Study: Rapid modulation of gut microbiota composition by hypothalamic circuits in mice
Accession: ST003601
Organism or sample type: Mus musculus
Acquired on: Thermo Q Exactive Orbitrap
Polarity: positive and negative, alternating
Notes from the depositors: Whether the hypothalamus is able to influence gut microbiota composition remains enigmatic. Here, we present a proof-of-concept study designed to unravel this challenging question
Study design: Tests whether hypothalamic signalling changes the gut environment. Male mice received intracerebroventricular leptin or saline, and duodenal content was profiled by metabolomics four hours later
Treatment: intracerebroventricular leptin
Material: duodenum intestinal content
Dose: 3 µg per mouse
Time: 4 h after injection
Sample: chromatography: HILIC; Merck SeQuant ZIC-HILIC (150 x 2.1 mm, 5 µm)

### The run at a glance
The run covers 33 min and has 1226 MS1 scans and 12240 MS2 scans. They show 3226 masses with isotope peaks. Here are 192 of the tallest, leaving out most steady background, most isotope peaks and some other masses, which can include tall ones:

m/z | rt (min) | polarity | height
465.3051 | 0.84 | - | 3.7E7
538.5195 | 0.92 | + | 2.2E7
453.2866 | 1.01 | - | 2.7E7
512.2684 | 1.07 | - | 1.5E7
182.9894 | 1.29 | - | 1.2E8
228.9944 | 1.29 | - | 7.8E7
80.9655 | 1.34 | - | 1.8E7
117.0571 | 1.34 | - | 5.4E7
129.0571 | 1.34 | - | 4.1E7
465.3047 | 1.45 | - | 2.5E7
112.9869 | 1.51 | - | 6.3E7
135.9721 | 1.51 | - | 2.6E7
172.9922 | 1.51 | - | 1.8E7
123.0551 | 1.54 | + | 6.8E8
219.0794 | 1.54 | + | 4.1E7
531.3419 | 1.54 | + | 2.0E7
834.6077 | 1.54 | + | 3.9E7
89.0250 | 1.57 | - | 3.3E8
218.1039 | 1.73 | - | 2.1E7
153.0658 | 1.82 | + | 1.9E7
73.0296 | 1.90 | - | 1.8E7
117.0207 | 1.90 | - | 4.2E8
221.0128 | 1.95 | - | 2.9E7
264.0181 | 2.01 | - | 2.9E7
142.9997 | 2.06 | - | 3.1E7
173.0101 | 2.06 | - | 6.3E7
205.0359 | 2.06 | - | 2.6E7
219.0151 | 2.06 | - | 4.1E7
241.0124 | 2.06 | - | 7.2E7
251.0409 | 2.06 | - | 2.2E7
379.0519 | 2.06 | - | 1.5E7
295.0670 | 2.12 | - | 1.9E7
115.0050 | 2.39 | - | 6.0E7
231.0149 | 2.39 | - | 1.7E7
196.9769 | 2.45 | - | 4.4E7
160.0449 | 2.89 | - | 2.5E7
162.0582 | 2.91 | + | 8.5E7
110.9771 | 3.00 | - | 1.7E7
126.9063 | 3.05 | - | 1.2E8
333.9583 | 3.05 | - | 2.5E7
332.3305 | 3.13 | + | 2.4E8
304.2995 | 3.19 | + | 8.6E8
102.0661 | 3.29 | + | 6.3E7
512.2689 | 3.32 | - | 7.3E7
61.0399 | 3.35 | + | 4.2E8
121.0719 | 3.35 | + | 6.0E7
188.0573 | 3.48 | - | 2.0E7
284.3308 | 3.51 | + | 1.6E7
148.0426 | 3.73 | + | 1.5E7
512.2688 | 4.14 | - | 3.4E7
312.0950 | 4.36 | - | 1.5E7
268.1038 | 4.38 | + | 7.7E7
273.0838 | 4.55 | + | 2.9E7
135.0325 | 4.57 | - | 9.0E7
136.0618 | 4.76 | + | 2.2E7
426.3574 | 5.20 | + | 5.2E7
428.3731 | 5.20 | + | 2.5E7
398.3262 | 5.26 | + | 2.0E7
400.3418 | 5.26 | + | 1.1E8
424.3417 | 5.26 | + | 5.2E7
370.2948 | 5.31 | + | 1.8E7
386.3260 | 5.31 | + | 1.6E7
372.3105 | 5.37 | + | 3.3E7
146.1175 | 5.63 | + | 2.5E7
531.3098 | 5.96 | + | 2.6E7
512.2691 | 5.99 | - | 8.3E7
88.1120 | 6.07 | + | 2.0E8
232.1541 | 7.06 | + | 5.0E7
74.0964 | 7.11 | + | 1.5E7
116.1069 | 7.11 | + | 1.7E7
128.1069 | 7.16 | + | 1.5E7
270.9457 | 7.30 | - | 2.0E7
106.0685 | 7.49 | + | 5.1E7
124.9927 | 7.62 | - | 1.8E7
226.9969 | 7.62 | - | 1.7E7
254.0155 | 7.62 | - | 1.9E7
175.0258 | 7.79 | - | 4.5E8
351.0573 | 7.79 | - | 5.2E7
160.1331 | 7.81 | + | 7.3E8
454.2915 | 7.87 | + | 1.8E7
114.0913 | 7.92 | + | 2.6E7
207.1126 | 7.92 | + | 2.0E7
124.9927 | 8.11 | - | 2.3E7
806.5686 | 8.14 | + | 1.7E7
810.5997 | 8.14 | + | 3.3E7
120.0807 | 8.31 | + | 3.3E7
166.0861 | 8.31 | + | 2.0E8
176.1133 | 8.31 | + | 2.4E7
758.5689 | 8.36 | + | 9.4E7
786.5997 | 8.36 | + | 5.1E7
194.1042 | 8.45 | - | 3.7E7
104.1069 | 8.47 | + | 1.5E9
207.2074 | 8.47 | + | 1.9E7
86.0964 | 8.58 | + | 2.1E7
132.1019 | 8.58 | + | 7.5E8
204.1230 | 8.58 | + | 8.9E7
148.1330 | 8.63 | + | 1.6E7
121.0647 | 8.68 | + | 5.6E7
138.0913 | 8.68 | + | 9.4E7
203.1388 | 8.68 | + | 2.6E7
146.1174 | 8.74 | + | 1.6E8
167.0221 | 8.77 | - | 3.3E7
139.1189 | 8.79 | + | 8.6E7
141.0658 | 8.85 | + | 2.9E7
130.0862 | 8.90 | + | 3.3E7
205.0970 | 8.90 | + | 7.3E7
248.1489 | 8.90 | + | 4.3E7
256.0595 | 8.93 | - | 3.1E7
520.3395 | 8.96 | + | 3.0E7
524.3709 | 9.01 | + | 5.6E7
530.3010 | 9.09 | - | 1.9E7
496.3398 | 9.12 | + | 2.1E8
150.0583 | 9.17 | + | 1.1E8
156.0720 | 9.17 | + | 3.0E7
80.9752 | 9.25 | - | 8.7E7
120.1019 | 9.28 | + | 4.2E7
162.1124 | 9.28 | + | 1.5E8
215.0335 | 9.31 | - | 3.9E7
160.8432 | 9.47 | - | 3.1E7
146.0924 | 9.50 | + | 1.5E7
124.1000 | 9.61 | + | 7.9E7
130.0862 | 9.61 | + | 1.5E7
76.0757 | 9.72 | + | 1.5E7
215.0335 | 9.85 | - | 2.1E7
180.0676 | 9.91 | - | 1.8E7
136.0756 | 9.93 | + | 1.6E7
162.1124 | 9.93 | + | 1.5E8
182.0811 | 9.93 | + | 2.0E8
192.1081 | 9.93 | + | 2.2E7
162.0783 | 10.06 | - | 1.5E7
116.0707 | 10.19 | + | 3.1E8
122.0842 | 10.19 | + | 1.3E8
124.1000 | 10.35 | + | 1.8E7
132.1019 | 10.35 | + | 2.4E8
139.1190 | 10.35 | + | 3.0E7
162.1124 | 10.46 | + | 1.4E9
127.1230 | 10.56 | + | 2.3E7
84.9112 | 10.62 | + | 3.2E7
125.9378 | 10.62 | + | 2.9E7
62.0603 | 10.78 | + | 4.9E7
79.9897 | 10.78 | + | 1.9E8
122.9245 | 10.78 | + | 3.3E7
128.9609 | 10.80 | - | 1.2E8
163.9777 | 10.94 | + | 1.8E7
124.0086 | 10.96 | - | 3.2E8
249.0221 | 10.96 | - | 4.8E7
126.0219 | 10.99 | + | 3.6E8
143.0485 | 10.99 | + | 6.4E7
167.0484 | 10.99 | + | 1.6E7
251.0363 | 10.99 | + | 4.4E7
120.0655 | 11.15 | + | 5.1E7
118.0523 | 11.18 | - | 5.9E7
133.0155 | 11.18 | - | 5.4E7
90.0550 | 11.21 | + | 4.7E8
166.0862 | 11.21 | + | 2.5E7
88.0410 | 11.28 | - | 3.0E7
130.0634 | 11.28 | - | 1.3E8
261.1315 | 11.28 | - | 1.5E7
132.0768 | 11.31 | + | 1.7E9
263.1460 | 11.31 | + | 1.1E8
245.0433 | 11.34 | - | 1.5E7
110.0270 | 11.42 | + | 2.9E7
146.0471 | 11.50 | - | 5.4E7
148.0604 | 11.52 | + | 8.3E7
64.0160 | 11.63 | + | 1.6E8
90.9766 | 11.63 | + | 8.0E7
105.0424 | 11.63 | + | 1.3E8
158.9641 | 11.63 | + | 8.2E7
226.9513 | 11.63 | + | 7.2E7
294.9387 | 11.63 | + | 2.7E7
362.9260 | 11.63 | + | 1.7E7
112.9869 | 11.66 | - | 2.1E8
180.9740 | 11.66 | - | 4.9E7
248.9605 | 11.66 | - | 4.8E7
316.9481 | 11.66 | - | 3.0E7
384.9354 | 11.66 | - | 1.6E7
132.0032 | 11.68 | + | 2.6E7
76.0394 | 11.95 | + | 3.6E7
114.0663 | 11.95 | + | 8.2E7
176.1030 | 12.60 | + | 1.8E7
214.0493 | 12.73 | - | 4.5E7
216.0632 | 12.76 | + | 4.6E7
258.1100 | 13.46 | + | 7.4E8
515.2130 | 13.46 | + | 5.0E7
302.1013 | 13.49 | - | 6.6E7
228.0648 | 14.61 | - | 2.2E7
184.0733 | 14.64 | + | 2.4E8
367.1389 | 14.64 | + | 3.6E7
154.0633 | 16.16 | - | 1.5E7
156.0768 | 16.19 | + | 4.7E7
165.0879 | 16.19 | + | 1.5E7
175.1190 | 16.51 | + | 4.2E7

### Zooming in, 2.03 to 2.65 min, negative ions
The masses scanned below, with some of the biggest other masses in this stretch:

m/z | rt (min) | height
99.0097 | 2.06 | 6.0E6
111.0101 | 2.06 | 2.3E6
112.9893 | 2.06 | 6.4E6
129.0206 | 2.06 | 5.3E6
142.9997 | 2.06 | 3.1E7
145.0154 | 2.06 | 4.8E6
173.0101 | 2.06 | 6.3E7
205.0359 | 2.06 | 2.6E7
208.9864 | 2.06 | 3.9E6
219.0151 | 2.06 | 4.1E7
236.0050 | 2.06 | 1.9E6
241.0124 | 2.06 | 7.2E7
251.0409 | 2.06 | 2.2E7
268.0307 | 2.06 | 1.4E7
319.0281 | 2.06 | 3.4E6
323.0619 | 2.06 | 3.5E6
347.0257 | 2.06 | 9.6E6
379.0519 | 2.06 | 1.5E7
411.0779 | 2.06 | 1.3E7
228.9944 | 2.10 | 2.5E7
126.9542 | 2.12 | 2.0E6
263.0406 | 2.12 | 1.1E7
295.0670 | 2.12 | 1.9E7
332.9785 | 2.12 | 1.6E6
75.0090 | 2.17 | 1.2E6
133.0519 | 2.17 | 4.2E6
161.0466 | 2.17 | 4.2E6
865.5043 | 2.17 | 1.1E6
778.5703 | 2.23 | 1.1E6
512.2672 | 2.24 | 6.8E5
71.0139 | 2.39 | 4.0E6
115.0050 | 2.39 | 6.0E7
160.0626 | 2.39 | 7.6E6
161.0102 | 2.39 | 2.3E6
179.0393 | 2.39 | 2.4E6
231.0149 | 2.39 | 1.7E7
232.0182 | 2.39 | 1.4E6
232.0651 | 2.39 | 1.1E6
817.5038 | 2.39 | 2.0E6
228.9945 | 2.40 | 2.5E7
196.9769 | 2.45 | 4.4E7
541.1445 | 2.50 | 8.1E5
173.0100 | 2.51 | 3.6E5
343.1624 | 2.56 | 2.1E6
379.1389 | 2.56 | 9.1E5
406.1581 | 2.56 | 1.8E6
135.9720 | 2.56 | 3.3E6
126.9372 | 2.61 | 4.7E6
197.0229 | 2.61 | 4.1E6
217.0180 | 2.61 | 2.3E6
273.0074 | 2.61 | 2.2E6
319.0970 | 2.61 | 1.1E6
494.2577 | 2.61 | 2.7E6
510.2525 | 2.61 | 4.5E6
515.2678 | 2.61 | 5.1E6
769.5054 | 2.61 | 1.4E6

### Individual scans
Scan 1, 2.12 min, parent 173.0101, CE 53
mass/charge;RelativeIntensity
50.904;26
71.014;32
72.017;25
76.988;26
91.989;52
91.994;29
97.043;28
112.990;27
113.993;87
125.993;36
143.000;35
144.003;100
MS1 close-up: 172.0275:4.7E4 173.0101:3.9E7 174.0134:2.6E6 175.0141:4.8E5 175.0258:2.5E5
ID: Losses from the precursor: CH2O to 143.000, C2H4O2 to 112.990. Fragments with one fitting formula: 71.014 C3H3O2-.

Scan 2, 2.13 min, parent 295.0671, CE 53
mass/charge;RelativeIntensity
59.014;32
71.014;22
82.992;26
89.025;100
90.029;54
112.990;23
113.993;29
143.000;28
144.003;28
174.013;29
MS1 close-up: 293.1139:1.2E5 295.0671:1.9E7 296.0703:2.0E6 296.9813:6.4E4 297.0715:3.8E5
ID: Best ion formula, uncertain: C10H15O10-. A better scan would help confirm this.

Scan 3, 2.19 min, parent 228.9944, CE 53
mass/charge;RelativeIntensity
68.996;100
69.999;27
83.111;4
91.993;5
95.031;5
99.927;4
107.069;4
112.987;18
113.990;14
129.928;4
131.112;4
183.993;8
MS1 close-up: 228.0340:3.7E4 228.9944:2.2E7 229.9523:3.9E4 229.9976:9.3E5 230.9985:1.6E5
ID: Ion formula C4H3F6O4-; adduct and structure open. Class: Organooxygen compounds. A better scan would help confirm this.
Peak assignments:
68.996 CF3-

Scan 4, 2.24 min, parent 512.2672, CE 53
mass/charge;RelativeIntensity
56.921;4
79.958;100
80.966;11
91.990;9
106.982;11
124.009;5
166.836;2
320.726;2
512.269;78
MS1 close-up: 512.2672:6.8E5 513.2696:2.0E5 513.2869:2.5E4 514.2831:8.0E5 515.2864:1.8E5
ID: C26H42NO7S-; most likely C26H43NO7S as [M-H]-. No structure assigned. Class: Steroids and steroid derivatives.
Possible structures for C26H43NO7S [M-H]- (probability):
CC(C=CC(=O)NCCS(=O)(=O)O)C1CCC2C3C(O)C(O)C4CC(O)CCC4(C)C3CCC12C, p=9%
CC(CCC(=O)NCCS(=O)(=O)O)C1CCC2C3C(O)C=C4CC(O)CCC4(C)C3CC(O)C12C (in silico), p=4%
other, p=87%
Peak assignments:
80.966 HO3S-
512.269 precursor

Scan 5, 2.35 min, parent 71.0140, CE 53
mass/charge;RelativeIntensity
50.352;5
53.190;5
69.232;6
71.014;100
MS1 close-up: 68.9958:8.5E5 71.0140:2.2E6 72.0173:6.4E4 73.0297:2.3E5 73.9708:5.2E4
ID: Best ion formula, uncertain: C3H3O2-. May be an in-source fragment.

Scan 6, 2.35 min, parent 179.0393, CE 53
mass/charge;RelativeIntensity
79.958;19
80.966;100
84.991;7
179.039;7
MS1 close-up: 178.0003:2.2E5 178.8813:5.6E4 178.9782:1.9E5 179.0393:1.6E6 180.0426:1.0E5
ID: Reads as inorganic or metal-containing ion.

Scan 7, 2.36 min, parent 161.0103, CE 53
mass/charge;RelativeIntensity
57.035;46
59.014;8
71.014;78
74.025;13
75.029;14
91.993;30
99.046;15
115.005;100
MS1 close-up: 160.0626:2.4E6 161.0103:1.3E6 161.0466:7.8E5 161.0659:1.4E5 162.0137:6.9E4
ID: Losses from the precursor: CH2O2 to 115.005. Fragments with one fitting formula: 71.014 C3H3O2-, 59.014 C2H3O2-, 57.035 C3H5O-.

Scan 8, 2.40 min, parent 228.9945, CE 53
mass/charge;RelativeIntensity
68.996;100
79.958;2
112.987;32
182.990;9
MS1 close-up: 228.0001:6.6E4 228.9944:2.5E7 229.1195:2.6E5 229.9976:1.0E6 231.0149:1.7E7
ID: Best ion formula, uncertain: C4H3F6O4-.
Peak assignments:
68.996 CF3-
182.990 C3HF6O2-

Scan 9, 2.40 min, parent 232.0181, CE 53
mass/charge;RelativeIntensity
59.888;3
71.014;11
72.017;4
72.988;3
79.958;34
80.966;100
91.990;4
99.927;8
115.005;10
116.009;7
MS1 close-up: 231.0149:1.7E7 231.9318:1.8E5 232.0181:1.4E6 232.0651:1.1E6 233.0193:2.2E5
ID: Reads as inorganic or metal-containing ion.

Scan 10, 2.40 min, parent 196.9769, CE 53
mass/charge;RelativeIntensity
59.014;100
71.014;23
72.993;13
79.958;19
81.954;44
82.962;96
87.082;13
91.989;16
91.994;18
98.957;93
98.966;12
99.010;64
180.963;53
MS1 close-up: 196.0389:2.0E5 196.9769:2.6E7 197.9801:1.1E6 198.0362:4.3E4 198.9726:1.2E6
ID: Fragments with one fitting formula: 72.993 C2HO3-, 71.014 C3H3O2-, 59.014 C2H3O2-.

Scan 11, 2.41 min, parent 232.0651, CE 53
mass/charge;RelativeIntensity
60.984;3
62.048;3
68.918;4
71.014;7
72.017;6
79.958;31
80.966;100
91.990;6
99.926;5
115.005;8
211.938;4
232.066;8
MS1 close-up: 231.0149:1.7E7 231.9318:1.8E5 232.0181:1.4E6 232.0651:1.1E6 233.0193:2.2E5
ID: Ranked ion formulas (unconfirmed): C9H14NO4S- 0.85. If right, neutral C9H15NO4S, [M-H]-. If C9H14NO4S-: assigned product ions: 80.966 HO3S-, 71.014 C3H3O2-. The spectrum may be mixed.

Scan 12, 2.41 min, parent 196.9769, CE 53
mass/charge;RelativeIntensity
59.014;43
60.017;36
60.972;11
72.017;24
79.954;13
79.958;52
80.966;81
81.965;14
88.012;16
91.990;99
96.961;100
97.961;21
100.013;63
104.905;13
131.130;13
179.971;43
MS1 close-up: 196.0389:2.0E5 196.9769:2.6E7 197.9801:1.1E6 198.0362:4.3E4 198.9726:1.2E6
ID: Fragments with one fitting formula: 59.014 C2H3O2-.

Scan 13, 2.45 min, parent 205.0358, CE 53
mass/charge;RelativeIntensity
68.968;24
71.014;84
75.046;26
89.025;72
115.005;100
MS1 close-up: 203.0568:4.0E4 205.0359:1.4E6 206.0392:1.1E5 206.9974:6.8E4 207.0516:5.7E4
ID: Best ion formula, uncertain: C7H9O7-. A better scan would help confirm this.
Peak assignments:
71.014 C3H3O2-
89.025 C3H5O3-

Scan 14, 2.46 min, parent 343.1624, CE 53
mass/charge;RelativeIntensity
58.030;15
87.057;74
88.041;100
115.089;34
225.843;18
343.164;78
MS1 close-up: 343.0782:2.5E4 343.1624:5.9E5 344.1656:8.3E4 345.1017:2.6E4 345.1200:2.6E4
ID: C14H23N4O6-; most likely C14H24N4O6 as [M-H]-. No structure assigned.
Possible structures for C14H24N4O6 [M-H]- (probability):
CC(=O)NC(C)C(=O)NC(C)C(=O)NC(C)C(=O)NC(C)C(=O)O, p=36%
other, p=64%
Peak assignments:
58.030 C2H4NO-
87.057 C3H7N2O-
88.041 C3H6NO2-
343.164 precursor

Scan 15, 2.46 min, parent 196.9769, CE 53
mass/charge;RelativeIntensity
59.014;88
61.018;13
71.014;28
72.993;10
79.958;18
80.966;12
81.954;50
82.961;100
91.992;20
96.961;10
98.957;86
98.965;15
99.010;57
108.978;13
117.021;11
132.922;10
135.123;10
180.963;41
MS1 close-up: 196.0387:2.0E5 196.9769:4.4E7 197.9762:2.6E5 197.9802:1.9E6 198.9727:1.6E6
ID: Losses from the precursor: SO3 to 117.021. Fragments with one fitting formula: 72.993 C2HO3-, 71.014 C3H3O2-, 59.014 C2H3O2-.

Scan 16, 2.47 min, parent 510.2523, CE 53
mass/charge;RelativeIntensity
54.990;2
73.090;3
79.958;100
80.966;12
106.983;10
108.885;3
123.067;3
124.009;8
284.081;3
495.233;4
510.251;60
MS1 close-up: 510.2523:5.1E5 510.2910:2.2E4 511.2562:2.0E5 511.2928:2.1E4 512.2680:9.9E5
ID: Best ion formula, uncertain: C26H40NO7S-. Class: Steroids and steroid derivatives.
Peak assignments:
80.966 HO3S-
510.251 precursor

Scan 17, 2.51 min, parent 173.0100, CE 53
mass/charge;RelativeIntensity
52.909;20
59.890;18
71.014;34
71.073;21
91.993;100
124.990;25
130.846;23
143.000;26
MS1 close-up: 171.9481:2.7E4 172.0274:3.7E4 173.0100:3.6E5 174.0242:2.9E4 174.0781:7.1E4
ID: Losses from the precursor: CH2O to 143.000. Fragments with one fitting formula: 71.014 C3H3O2-.

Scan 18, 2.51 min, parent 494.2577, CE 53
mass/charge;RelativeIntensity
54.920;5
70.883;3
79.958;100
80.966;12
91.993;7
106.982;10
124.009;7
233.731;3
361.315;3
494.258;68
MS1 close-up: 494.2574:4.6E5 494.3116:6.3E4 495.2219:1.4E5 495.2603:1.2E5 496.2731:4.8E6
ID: C26H40NO6S-; most likely C26H41NO6S as [M-H]-. No structure assigned. Class: Steroids and steroid derivatives.
Possible structures for C26H41NO6S [M-H]- (probability):
CC(=CCC(=O)NCCS(=O)(=O)O)C1CCC2C3C(O)CC4CC(=O)CCC4(C)C3CCC12C, p=6%
CC(CCC(=O)NCCS(=O)(=O)O)C1CCC2C3C=CC4CC(=O)CCC4(C)C3CC(O)C12C (in silico), p=4%
other, p=90%
Peak assignments:
80.966 HO3S-
494.258 precursor

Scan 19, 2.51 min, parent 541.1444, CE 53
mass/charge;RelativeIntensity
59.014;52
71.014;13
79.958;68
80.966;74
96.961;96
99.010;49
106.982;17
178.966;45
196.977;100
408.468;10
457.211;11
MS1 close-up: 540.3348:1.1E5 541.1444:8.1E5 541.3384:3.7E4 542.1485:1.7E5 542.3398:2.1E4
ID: Fragments with one fitting formula: 71.014 C3H3O2-, 59.014 C2H3O2-.

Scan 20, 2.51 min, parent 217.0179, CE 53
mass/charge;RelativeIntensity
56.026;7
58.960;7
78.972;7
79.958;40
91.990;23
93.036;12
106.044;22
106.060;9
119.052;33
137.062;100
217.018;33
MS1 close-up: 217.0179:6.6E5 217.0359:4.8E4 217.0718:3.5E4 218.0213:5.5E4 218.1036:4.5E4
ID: C8H9O5S-; most likely C8H10O5S as [M-H]-. No structure assigned.

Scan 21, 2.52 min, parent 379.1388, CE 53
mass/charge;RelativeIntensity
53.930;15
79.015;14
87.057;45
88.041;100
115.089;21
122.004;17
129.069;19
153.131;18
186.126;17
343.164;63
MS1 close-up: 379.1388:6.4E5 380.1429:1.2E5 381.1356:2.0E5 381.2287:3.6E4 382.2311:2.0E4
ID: Appears at about the same time as scan 14, and together they fit one molecule, C14H24N4O6, as [M-H]- there and [M+Cl]- here. Tentatively CC(=O)NC(C)C(=O)NC(C)C(=O)NC(C)C(=O)NC(C)C(=O)O or a related isomer (C14H24N4O6, [M+Cl]-).
Peak assignments:
87.057 C3H7N2O-
88.041 C3H6NO2-
343.164 C14H23N4O6-

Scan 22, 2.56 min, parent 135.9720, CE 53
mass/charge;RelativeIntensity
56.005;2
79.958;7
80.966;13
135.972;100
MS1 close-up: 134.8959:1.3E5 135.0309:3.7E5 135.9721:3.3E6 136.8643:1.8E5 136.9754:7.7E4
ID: Reads as inorganic or metal-containing ion. A better scan would help confirm this.

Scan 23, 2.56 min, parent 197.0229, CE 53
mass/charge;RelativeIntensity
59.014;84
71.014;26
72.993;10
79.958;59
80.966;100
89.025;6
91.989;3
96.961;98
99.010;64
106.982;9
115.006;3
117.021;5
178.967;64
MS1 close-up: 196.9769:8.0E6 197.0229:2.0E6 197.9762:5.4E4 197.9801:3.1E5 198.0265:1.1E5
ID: Fragments with one fitting formula: 72.993 C2HO3-, 71.014 C3H3O2-, 59.014 C2H3O2-. The spectrum may be mixed.

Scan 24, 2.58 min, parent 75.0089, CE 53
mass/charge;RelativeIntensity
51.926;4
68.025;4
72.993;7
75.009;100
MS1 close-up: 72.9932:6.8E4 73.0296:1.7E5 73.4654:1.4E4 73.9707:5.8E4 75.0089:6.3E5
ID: Best ion formula, uncertain: C2H3O3-.

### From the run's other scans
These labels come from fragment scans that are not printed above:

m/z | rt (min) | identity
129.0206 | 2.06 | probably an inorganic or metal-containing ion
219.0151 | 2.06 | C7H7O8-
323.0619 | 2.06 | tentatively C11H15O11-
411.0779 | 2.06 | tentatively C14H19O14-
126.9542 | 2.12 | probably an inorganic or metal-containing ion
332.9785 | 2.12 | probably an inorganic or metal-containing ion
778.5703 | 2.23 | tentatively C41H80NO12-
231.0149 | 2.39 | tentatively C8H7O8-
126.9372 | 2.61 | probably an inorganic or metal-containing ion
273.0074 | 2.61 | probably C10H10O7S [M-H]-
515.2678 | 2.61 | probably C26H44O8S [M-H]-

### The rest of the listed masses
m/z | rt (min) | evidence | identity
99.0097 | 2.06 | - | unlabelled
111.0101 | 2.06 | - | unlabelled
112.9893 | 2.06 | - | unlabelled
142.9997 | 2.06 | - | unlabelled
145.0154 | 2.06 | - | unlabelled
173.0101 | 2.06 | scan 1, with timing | probably [M-H]- of the molecule that gives 219.0151 (C6H6O6)
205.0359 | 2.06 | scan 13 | tentatively C7H9O7-, which with 251.0409, 241.0124, 268.0307 and 319.0281 fits [M-H]- of C7H10O7
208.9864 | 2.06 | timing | probably [M+Cl]- of the molecule that gives 219.0151 (C6H6O6)
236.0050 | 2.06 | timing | probably [M+NO3]- of the molecule that gives 219.0151 (C6H6O6)
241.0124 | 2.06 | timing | probably [M+Cl]- of the molecule that gives 205.0359 (tentatively C7H10O7)
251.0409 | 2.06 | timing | probably [M+HCOO]- of the molecule that gives 205.0359 (tentatively C7H10O7)
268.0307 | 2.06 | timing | probably [M+NO3]- of the molecule that gives 205.0359 (tentatively C7H10O7)
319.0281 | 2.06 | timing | probably [M+CF3COO]- of the molecule that gives 205.0359 (tentatively C7H10O7)
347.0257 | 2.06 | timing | probably [2M-H]- of the molecule that gives 219.0151 (C6H6O6)
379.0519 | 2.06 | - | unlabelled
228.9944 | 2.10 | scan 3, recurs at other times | probably C4H3F6O4- (perhaps background, or a peak's tail)
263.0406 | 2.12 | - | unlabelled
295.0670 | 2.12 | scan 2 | tentatively C10H15O10-
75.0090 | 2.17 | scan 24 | tentatively C2H3O3-
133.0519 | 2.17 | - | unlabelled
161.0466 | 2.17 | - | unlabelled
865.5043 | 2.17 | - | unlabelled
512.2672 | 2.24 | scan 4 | probably C26H43NO7S [M-H]-
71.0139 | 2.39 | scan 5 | tentatively C3H3O2-
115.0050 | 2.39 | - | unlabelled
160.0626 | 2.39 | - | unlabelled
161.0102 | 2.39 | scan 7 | unlabelled
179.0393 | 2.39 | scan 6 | probably an inorganic or metal-containing ion
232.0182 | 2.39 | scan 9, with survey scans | probably an isotope peak of 231.0149
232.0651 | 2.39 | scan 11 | unlabelled
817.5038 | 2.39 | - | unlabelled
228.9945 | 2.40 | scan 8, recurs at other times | tentatively C4H3F6O4- (perhaps background, or a peak's tail)
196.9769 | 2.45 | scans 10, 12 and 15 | unlabelled
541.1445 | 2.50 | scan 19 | unlabelled
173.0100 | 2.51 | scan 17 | unlabelled
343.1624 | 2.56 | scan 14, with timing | probably [M-H]- of the molecule that gives 379.1389 (C14H24N4O6)
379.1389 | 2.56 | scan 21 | tentatively CC(=O)NC(C)C(=O)NC(C)C(=O)NC(C)C(=O)NC(C)C(=O)O or an isomer, C14H24N4O6 [M+Cl]-
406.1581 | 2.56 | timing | probably [M+NO3]- of the molecule that gives 379.1389 (C14H24N4O6)
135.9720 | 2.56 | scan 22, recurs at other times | probably an inorganic or metal-containing ion (perhaps background, or a peak's tail)
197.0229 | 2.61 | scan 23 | unlabelled
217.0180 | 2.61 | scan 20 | probably C8H10O5S [M-H]-
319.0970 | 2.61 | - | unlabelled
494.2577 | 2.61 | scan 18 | probably C26H41NO6S [M-H]-
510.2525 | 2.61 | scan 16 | tentatively C26H40NO7S-
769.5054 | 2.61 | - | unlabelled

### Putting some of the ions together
- At 2.06 min, 5 masses probably come from one molecule, C7H10O7: 205.0359 [M-H]-, 251.0409 [M+HCOO]-, 241.0124 [M+Cl]-, 268.0307 [M+NO3]- and 319.0281 [M+CF3COO]-.
- At 2.06 min, 5 masses probably come from one molecule, C6H6O6: 219.0151 [M+HCOO]-, 173.0101 [M-H]-, 208.9864 [M+Cl]-, 236.0050 [M+NO3]- and 347.0257 [2M-H]-.
- At 2.56 min, 3 masses probably come from one molecule, tentatively CC(=O)NC(C)C(=O)NC(C)C(=O)NC(C)C(=O)NC(C)C(=O)O or an isomer (C14H24N4O6): 379.1389 [M+Cl]-, 343.1624 [M-H]- and 406.1581 [M+NO3]-.